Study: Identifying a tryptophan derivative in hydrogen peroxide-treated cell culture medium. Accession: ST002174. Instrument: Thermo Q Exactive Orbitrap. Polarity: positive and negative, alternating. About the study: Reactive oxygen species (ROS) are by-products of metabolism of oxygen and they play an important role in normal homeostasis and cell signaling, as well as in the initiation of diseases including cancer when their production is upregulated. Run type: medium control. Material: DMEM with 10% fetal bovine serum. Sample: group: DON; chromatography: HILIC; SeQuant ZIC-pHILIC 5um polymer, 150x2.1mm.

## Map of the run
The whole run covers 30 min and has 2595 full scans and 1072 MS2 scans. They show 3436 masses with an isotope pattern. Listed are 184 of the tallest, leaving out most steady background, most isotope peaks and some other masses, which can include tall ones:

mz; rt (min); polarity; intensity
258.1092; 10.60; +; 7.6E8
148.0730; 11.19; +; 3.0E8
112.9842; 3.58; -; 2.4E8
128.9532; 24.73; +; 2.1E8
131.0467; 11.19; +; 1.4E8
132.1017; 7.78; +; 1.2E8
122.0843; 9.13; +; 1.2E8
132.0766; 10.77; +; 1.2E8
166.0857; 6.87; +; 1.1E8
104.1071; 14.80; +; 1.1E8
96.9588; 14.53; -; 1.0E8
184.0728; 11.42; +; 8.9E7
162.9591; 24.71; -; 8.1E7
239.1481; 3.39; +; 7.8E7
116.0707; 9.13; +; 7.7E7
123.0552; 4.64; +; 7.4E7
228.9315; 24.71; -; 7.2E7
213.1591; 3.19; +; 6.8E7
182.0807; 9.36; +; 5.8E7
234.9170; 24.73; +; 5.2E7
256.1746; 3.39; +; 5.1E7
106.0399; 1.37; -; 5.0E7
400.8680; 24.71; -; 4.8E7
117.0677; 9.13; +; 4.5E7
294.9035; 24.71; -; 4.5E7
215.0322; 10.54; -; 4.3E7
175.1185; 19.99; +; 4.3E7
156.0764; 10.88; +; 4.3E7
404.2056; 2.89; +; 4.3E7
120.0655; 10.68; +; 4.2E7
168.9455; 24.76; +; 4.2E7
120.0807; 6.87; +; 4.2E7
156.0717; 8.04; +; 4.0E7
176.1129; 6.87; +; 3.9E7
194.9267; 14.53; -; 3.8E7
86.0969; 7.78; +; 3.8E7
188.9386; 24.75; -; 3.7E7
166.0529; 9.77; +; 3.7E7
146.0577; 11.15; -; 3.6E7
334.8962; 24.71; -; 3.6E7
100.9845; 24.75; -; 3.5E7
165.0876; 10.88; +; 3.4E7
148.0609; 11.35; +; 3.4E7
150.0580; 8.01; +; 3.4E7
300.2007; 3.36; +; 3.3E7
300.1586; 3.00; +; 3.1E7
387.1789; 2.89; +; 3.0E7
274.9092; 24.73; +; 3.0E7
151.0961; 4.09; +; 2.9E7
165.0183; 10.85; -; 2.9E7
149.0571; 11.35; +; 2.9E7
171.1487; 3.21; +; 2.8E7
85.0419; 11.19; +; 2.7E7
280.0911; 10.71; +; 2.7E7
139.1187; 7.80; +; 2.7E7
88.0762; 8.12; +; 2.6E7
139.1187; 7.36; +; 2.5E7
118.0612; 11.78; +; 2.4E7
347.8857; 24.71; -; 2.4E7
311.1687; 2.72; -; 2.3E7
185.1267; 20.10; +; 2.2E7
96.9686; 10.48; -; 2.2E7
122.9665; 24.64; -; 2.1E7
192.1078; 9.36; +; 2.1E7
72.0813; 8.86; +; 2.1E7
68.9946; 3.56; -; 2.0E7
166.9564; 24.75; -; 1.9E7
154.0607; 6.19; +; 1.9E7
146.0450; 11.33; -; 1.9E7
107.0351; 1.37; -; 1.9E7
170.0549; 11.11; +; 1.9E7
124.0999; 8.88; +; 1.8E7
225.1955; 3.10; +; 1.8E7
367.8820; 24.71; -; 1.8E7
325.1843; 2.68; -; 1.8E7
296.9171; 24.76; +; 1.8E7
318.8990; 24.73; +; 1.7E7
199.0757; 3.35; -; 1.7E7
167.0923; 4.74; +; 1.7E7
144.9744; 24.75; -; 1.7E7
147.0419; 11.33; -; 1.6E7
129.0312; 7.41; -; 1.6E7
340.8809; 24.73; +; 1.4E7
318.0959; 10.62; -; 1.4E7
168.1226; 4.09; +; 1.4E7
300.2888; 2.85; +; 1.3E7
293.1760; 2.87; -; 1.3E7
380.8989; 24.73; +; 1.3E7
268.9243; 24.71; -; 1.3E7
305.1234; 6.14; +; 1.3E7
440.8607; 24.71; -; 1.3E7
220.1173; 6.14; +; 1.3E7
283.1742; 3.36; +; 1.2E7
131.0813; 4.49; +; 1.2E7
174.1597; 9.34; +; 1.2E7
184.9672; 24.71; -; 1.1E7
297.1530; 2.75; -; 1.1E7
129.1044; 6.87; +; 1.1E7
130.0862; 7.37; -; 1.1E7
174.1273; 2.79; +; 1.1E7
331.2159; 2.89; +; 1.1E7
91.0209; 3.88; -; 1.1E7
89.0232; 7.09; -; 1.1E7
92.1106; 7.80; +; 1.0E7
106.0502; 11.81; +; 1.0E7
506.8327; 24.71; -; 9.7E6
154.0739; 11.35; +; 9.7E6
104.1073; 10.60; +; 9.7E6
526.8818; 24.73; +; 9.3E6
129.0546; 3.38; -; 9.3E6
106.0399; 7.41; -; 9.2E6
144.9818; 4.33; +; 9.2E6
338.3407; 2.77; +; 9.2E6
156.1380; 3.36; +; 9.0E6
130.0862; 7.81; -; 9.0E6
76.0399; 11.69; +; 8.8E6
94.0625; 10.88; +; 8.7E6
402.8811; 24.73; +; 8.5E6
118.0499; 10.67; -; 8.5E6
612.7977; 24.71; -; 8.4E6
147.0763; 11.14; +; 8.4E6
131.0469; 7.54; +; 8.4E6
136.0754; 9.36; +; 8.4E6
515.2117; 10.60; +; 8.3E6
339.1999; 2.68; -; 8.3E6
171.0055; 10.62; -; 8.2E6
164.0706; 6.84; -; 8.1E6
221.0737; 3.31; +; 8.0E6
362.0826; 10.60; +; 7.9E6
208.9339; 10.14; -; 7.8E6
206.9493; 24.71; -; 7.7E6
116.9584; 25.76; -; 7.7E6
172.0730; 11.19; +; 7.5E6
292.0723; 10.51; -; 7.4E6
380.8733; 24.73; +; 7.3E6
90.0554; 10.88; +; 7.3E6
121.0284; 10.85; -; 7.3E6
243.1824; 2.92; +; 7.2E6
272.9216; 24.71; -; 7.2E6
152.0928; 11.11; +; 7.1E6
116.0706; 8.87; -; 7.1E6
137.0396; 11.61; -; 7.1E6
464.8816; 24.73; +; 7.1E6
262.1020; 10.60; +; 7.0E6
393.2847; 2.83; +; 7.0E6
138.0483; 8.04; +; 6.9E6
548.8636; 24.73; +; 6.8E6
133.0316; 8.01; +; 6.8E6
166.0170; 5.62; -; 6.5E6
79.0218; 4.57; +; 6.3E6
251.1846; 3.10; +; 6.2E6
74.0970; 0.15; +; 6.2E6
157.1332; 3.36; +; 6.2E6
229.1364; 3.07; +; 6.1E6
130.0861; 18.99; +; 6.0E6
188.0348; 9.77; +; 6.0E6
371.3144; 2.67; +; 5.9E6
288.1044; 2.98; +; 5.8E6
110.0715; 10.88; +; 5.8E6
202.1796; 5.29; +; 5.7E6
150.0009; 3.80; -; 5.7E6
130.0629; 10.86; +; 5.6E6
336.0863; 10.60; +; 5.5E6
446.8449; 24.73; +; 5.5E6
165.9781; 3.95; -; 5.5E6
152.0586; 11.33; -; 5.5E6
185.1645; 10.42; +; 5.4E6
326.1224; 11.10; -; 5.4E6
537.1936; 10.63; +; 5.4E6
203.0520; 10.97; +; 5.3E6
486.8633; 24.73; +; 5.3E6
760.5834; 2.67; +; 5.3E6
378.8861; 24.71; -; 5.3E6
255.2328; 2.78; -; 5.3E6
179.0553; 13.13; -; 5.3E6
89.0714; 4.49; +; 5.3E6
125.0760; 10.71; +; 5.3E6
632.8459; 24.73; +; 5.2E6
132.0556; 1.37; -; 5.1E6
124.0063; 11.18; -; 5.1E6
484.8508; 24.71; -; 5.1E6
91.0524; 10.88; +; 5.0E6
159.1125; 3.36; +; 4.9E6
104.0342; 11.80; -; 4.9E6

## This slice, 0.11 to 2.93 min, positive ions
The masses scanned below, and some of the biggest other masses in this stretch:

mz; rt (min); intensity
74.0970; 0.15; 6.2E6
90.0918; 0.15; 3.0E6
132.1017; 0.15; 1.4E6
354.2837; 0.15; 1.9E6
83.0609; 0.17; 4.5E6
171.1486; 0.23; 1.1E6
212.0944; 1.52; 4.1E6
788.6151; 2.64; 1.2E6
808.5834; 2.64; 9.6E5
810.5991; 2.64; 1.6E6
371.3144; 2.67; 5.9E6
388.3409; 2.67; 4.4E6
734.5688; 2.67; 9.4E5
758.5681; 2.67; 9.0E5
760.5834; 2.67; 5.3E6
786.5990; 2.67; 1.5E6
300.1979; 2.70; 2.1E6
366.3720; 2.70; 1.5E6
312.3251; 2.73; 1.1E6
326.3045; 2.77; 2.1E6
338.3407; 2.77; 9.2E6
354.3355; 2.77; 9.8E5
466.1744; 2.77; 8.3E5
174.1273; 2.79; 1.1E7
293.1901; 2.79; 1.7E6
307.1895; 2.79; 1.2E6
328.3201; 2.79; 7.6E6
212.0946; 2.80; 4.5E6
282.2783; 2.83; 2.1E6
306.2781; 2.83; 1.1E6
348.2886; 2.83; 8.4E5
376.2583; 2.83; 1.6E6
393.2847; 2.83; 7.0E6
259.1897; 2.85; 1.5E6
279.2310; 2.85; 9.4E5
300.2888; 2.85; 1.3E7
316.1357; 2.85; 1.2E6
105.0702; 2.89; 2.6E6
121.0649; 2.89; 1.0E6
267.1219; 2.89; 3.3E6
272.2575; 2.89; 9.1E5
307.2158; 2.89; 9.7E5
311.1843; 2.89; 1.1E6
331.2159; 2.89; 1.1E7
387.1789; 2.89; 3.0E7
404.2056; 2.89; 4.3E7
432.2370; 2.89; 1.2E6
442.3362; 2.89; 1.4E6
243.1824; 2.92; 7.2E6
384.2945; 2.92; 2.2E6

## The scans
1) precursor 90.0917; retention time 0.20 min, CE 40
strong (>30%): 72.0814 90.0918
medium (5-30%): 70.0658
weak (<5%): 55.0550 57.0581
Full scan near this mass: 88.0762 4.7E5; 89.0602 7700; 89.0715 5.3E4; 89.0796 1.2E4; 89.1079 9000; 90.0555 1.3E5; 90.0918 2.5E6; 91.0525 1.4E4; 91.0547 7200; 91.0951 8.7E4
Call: Ion C4H12NO+, likely [M+H]+ of C4H11NO; structure open.
Fragment ions:
- m/z 90.0918 precursor
- m/z 72.0814 C4H10N+ (loss of H2O)
Chance of each structure for C4H11NO [M+H]+:
- Dimethylethanolamine, CN(C)CCO, p=0.48
- 2-(ethylamino)ethanol, CCNCCO, p=0.04
- none of these, p=0.48

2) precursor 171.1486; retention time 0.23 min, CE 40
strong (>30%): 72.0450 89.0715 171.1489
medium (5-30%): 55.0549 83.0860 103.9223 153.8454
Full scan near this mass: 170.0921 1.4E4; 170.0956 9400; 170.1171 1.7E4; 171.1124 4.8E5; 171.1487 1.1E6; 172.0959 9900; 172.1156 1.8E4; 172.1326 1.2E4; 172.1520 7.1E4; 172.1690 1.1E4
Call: Ion C9H19N2O+, likely [M+H]+ of C9H18N2O; structure open.
Fragment ions:
- m/z 171.1489 precursor
- m/z 89.0715 C3H9N2O+ (loss of C6H10)
- m/z 83.0860 C6H11+ (loss of C3H8N2O)
- m/z 72.0450 C3H6NO+ (loss of C6H13N)
- m/z 55.0549 C4H7+ (loss of C5H12N2O)
Chance of each structure for C9H18N2O [M+H]+:
- 3-Cyclohexyl-1,1-dimethylurea, CN(C)C(=O)NC1CCCCC1, p=0.14
- none of these, p=0.86

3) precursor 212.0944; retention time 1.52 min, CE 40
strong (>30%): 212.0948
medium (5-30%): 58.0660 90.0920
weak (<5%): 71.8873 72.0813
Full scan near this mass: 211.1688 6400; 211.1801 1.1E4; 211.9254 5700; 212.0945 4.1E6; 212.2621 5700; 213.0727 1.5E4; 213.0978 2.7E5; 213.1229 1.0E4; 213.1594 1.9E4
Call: [M+H]+ of C7H17NO4S; best candidate, uncertain: C[N+](C)(CCO)CCCS(=O)(=O)[O-]. Class: Organic sulfonic acids and derivatives.
Fragment ions:
- m/z 212.0948 precursor
- m/z 90.0920 C4H12NO+ (loss of C3H6O3S)
- m/z 72.0813 C4H10N+ (loss of C3H8O4S)
- m/z 58.0660 C3H8N+ (loss of C4H10O4S)
Chance of each structure for C7H17NO4S [M+H]+:
- C[N+](C)(CCO)CCCS(=O)(=O)[O-], p=0.52
- 1-[2-(dimethylamino)ethoxy]ethyl methanesulfonate, CC(OCCN(C)C)OS(C)(=O)=O, p=0.04
- none of these, p=0.44

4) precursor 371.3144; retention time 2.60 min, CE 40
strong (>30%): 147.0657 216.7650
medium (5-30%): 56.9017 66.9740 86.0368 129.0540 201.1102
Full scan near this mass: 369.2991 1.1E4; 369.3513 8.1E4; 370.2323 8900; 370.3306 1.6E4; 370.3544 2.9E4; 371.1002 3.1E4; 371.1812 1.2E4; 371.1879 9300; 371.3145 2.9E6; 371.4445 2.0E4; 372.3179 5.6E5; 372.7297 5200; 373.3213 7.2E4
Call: Tentative composition C22H43O4+. A better scan would help confirm this. Much of the strong signal is not assigned to this ion.

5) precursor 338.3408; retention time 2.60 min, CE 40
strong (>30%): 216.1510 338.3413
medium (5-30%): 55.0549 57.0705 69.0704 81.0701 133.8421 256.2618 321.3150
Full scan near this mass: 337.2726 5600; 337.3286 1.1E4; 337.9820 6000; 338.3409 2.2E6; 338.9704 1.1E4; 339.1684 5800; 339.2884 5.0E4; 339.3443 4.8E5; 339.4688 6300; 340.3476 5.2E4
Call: Tentative composition C22H44NO+.

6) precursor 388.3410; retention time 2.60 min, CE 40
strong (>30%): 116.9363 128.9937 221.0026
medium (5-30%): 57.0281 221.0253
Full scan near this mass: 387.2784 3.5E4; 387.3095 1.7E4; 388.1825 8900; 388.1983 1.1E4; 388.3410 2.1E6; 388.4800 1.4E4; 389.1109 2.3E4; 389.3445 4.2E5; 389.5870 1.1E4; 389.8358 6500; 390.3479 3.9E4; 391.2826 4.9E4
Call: Tentative composition C22H46NO4+. Much of the strong signal is not assigned to this ion.

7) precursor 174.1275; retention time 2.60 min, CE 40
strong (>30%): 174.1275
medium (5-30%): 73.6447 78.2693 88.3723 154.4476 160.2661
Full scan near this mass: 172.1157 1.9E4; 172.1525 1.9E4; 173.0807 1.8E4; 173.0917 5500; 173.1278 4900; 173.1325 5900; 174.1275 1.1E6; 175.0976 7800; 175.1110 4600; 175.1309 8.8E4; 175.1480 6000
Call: Tentative composition C12H16N+. A better scan would help confirm this. Much of the strong signal is not assigned to this ion.

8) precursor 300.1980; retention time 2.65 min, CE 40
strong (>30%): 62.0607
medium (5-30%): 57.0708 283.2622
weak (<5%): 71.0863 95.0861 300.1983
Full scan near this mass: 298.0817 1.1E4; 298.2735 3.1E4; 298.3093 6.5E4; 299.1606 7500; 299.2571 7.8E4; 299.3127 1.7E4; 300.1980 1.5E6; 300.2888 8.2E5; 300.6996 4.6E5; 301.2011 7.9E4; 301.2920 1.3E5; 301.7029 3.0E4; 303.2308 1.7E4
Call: Reads as multiply charged ion. This ion alone may not settle the call.

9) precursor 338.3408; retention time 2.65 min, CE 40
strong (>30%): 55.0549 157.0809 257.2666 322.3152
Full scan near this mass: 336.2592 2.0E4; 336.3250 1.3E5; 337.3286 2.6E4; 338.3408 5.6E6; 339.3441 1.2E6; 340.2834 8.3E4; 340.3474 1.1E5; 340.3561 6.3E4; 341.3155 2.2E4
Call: Tentative composition C22H44NO+. Much of the strong signal is not assigned to this ion.

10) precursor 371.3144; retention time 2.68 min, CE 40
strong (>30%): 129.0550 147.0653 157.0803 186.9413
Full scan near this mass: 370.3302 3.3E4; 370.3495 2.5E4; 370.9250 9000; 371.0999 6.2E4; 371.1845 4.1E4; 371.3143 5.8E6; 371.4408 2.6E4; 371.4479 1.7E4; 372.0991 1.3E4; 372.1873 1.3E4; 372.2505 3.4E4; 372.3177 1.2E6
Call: Tentative composition C22H43O4+.
Fragment ions:
- m/z 147.0653 C6H11O4+
- m/z 129.0550 C6H9O3+

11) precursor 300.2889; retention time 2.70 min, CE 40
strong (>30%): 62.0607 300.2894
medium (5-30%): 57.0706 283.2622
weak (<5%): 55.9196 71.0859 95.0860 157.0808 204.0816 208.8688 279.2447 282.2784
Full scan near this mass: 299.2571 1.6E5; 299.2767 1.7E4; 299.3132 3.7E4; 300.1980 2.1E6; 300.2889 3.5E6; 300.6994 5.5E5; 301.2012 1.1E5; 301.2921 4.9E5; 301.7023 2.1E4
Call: Level 2: Palmitoylethanolamide | C18H37NO2 | [M+H]+ | CCCCCCCCCCCCCCCC(=O)NCCO Lipid shorthand: NAE 16:0. The spectrum does not place double bonds or branches. Compound class: Carboximidic acids and derivatives.
Fragment ions:
- m/z 300.2894 precursor
- m/z 95.0860 C7H11+
- m/z 71.0859 C5H11+
- m/z 62.0607 C2H8NO+
- m/z 57.0706 C4H9+

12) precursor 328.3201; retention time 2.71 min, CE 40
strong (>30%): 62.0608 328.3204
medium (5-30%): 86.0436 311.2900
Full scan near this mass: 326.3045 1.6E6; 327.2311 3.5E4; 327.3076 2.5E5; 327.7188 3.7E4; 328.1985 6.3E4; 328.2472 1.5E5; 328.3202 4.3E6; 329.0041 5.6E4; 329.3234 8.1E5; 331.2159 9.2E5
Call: Likely NAE 18:0, CCCCCCCCCCCCCCCCCC(=O)NCCO or a close isomer (C20H41NO2, [M+H]+).
Fragment ions:
- m/z 328.3204 precursor
- m/z 62.0608 C2H8NO+
Chance of each structure for C20H41NO2 [M+H]+:
- NAE 18:0, CCCCCCCCCCCCCCCCCC(=O)NCCO, p=0.38
- none of these, p=0.62

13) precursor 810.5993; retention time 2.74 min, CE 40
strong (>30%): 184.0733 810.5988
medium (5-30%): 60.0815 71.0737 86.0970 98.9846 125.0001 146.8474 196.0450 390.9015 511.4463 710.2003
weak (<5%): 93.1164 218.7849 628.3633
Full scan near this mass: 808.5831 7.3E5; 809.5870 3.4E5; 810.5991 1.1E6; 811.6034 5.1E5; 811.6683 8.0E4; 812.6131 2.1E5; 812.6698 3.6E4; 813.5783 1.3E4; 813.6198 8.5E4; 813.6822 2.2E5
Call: Lipid: PC 38:4 (C46H84NO8P, [M+H]+).
Fragment ions:
- m/z 810.5988 precursor
- m/z 184.0733 C5H15NO4P+
- m/z 125.0001 C2H6O4P+
- m/z 98.9846 H4O4P+
- m/z 86.0970 C5H12N+
- m/z 60.0815 C3H10N+

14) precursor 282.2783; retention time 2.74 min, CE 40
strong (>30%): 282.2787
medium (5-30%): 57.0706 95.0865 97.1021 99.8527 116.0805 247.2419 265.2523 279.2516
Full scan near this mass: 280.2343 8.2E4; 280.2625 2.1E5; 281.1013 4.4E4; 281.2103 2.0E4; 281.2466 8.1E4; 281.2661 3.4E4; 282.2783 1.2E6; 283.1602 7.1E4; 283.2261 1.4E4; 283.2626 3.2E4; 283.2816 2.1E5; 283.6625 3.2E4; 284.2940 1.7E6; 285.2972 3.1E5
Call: The ion is C18H36NO+.

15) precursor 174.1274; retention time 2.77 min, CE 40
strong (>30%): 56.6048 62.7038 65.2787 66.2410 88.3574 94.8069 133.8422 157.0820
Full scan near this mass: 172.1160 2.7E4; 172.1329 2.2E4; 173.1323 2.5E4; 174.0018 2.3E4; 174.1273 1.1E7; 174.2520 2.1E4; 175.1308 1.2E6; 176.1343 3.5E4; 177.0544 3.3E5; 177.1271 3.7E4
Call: Tentative composition C12H16N+. A better scan would help confirm this. Much of the strong signal is not assigned to this ion.

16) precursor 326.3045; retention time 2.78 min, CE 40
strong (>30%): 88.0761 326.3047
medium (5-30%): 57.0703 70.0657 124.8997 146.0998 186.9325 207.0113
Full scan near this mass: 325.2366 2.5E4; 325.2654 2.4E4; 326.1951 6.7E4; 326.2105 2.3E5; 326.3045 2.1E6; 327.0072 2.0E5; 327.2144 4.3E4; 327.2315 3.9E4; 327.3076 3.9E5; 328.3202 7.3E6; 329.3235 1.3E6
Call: The ion is C20H40NO2+.
Fragment ions:
- m/z 326.3047 precursor
- m/z 88.0761 C4H10NO+
- m/z 70.0657 C4H8N+
- m/z 57.0703 C4H9+
Chance of each structure for C20H39NO2 [M+H]+:
- 1-morpholin-4-ylhexadecan-1-one, CCCCCCCCCCCCCCCC(=O)N1CCOCC1, p=0.14
- none of these, p=0.86

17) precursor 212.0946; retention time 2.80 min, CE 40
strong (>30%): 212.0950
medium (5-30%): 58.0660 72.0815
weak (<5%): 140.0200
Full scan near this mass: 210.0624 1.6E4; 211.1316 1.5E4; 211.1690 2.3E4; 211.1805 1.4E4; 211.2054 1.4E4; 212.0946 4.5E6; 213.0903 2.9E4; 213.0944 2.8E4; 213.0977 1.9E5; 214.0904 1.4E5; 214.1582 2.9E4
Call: Ion C7H18NO4S+, likely [M+H]+ of C7H17NO4S; structure open.
Fragment ions:
- m/z 212.0950 precursor
- m/z 72.0815 C4H10N+ (loss of C3H8O4S)
- m/z 58.0660 C3H8N+ (loss of C4H10O4S)
Chance of each structure for C7H17NO4S [M+H]+:
- C[N+](C)(CCO)CCCS(=O)(=O)[O-], p=0.48
- none of these, p=0.52

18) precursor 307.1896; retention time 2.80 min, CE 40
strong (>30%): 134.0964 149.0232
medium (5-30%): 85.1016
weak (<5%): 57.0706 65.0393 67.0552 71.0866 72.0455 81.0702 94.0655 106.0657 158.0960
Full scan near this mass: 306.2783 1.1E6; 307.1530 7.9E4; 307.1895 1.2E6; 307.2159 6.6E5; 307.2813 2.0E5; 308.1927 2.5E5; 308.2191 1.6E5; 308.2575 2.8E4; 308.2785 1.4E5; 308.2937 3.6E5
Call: Tentative composition C18H27O4+. This spectrum alone may not be enough to confirm it. Much of the strong signal is not assigned to this ion.

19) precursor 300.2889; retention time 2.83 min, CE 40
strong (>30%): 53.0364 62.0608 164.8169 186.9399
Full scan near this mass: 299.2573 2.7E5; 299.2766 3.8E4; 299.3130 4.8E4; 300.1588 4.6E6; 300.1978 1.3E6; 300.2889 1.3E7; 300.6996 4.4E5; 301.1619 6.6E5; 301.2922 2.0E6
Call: Likely Palmitoylethanolamide, CCCCCCCCCCCCCCCC(=O)NCCO or a close isomer (C18H37NO2, [M+H]+). Much of the strong signal is not assigned to this ion.

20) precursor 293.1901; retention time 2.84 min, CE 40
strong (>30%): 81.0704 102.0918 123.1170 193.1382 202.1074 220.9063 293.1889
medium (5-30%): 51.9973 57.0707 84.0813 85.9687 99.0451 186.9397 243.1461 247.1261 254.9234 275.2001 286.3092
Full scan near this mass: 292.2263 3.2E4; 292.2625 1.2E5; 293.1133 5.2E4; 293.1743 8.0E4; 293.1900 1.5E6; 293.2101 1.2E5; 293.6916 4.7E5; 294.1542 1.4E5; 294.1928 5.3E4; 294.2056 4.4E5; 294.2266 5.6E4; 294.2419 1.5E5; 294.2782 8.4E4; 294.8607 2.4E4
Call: Reads as multiply charged ion. This ion alone may not settle the call.

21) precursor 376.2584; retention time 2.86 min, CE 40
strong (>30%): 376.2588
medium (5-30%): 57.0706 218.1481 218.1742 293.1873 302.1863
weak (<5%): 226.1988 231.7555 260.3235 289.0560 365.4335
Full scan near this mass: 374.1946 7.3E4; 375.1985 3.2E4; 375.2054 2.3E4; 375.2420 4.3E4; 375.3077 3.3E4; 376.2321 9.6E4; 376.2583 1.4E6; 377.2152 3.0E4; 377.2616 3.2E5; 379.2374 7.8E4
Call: Tentative composition C21H34N3O3+. This spectrum alone may not be enough to confirm it.

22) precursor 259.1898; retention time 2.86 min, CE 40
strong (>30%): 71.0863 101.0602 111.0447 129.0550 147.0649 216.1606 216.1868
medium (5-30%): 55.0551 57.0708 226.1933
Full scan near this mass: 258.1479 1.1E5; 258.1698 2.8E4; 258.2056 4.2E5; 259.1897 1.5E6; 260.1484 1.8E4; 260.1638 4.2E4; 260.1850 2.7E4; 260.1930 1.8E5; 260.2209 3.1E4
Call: [M+H]+ of C14H26O4; best candidate, uncertain: Mono(2-ethylhexyl) adipate, CCCCC(CC)COC(=O)CCCCC(=O)O.
Fragment ions:
- m/z 147.0649 C6H11O4+ (loss of C8H16)
- m/z 129.0550 C6H9O3+ (loss of C8H18O)
- m/z 111.0447 C6H7O2+
- m/z 101.0602 C5H9O2+ (loss of C9H18O2)
- m/z 71.0863 C5H11+ (loss of C9H16O4)
- m/z 57.0708 C4H9+
- m/z 55.0551 C4H7+
Chance of each structure for C14H26O4 [M+H]+:
- Mono(2-ethylhexyl) adipate, CCCCC(CC)COC(=O)CCCCC(=O)O, p=0.53
- 6-octoxy-6-oxohexanoic acid, CCCCCCCCOC(=O)CCCCC(=O)O, p=0.03
- none of these, p=0.44

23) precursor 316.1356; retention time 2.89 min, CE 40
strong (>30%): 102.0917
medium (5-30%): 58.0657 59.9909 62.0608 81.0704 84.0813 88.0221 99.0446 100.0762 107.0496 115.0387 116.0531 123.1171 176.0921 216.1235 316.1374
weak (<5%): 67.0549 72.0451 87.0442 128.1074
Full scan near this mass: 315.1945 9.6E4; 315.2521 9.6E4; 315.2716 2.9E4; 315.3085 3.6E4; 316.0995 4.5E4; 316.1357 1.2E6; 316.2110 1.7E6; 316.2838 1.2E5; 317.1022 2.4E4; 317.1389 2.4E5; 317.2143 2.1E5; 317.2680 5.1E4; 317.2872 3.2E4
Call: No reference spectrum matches. Formula candidates: C18H22NO2S+ 0.79; C12H23NNaO7+ 0.21. Assuming C18H22NO2S+: peaks explained: 123.1171 C9H15+, 116.0531 C5H10NS+, 107.0496 C7H7O+, 102.0917 C5H12NO+, 100.0762 C5H10NO+, 99.0446 C5H7O2+, 88.0221 C3H6NS+, 84.0813 C5H10N+, 81.0704 C6H9+, 72.0451 C3H6NO+, 62.0608 C2H8NO+, 59.9909 CH2NS+, 58.0657 C3H8N+. The spectrum may be mixed.

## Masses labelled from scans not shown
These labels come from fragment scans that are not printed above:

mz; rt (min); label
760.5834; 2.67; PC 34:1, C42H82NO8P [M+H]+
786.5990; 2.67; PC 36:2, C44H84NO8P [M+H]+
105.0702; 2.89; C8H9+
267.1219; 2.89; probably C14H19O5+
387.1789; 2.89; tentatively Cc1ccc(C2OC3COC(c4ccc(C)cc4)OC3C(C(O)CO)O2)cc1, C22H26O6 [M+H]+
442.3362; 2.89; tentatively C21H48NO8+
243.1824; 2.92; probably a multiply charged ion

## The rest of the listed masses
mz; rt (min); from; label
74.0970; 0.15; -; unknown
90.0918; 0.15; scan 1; probably C4H11NO [M+H]+
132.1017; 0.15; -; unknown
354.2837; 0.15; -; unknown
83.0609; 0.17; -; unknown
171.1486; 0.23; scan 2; probably C9H18N2O [M+H]+
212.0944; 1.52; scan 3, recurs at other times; tentatively C[N+](C)(CCO)CCCS(=O)(=O)[O-], C7H17NO4S [M+H]+, usually a lab contaminant (perhaps background, or a peak's tail)
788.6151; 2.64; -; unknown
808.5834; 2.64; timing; probably [M+Na]+ of the molecule that gives 786.5990 (PC 36:2)
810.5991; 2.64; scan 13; PC 38:4, C46H84NO8P [M+H]+
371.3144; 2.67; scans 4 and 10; tentatively C22H43O4+ (the spectrum may be mixed)
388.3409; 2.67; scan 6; tentatively C22H46NO4+ (the spectrum may be mixed)
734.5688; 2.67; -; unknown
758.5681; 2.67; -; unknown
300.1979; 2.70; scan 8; probably a multiply charged ion
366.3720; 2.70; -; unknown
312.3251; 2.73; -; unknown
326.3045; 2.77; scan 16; C20H40NO2+
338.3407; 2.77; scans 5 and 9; tentatively C22H44NO+
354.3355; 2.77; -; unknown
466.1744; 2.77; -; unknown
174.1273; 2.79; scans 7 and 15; tentatively C12H16N+ (the spectrum may be mixed)
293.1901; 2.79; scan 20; probably a multiply charged ion
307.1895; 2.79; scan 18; tentatively C18H27O4+ (the spectrum may be mixed)
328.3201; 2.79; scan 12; likely NAE 18:0 or an isomer, C20H41NO2 [M+H]+
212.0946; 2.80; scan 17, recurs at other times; probably C7H17NO4S [M+H]+ (perhaps background, or a peak's tail)
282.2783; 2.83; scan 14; probably C18H36NO+
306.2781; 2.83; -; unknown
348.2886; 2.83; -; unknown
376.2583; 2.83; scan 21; tentatively C21H34N3O3+
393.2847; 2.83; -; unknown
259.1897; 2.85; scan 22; tentatively Mono(2-ethylhexyl) adipate, C14H26O4 [M+H]+, usually a lab contaminant
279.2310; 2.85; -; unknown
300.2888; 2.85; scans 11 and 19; putatively Palmitoylethanolamide or an isomer, C18H37NO2 [M+H]+
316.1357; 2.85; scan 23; unknown
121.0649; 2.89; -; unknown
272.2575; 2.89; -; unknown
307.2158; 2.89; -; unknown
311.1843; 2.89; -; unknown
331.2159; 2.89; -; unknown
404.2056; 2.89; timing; probably [M+NH4]+ of the molecule that gives 387.1789 (C22H26O6)
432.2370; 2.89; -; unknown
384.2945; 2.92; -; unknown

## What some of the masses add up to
- At 2.67 min, 2 masses probably come from one molecule, PC 36:2 (C44H84NO8P): 786.5990 [M+H]+ and 808.5834 [M+Na]+.
- At 2.89 min, 2 masses probably come from one molecule, tentatively Cc1ccc(C2OC3COC(c4ccc(C)cc4)OC3C(C(O)CO)O2)cc1 (C22H26O6): 387.1789 [M+H]+ and 404.2056 [M+NH4]+.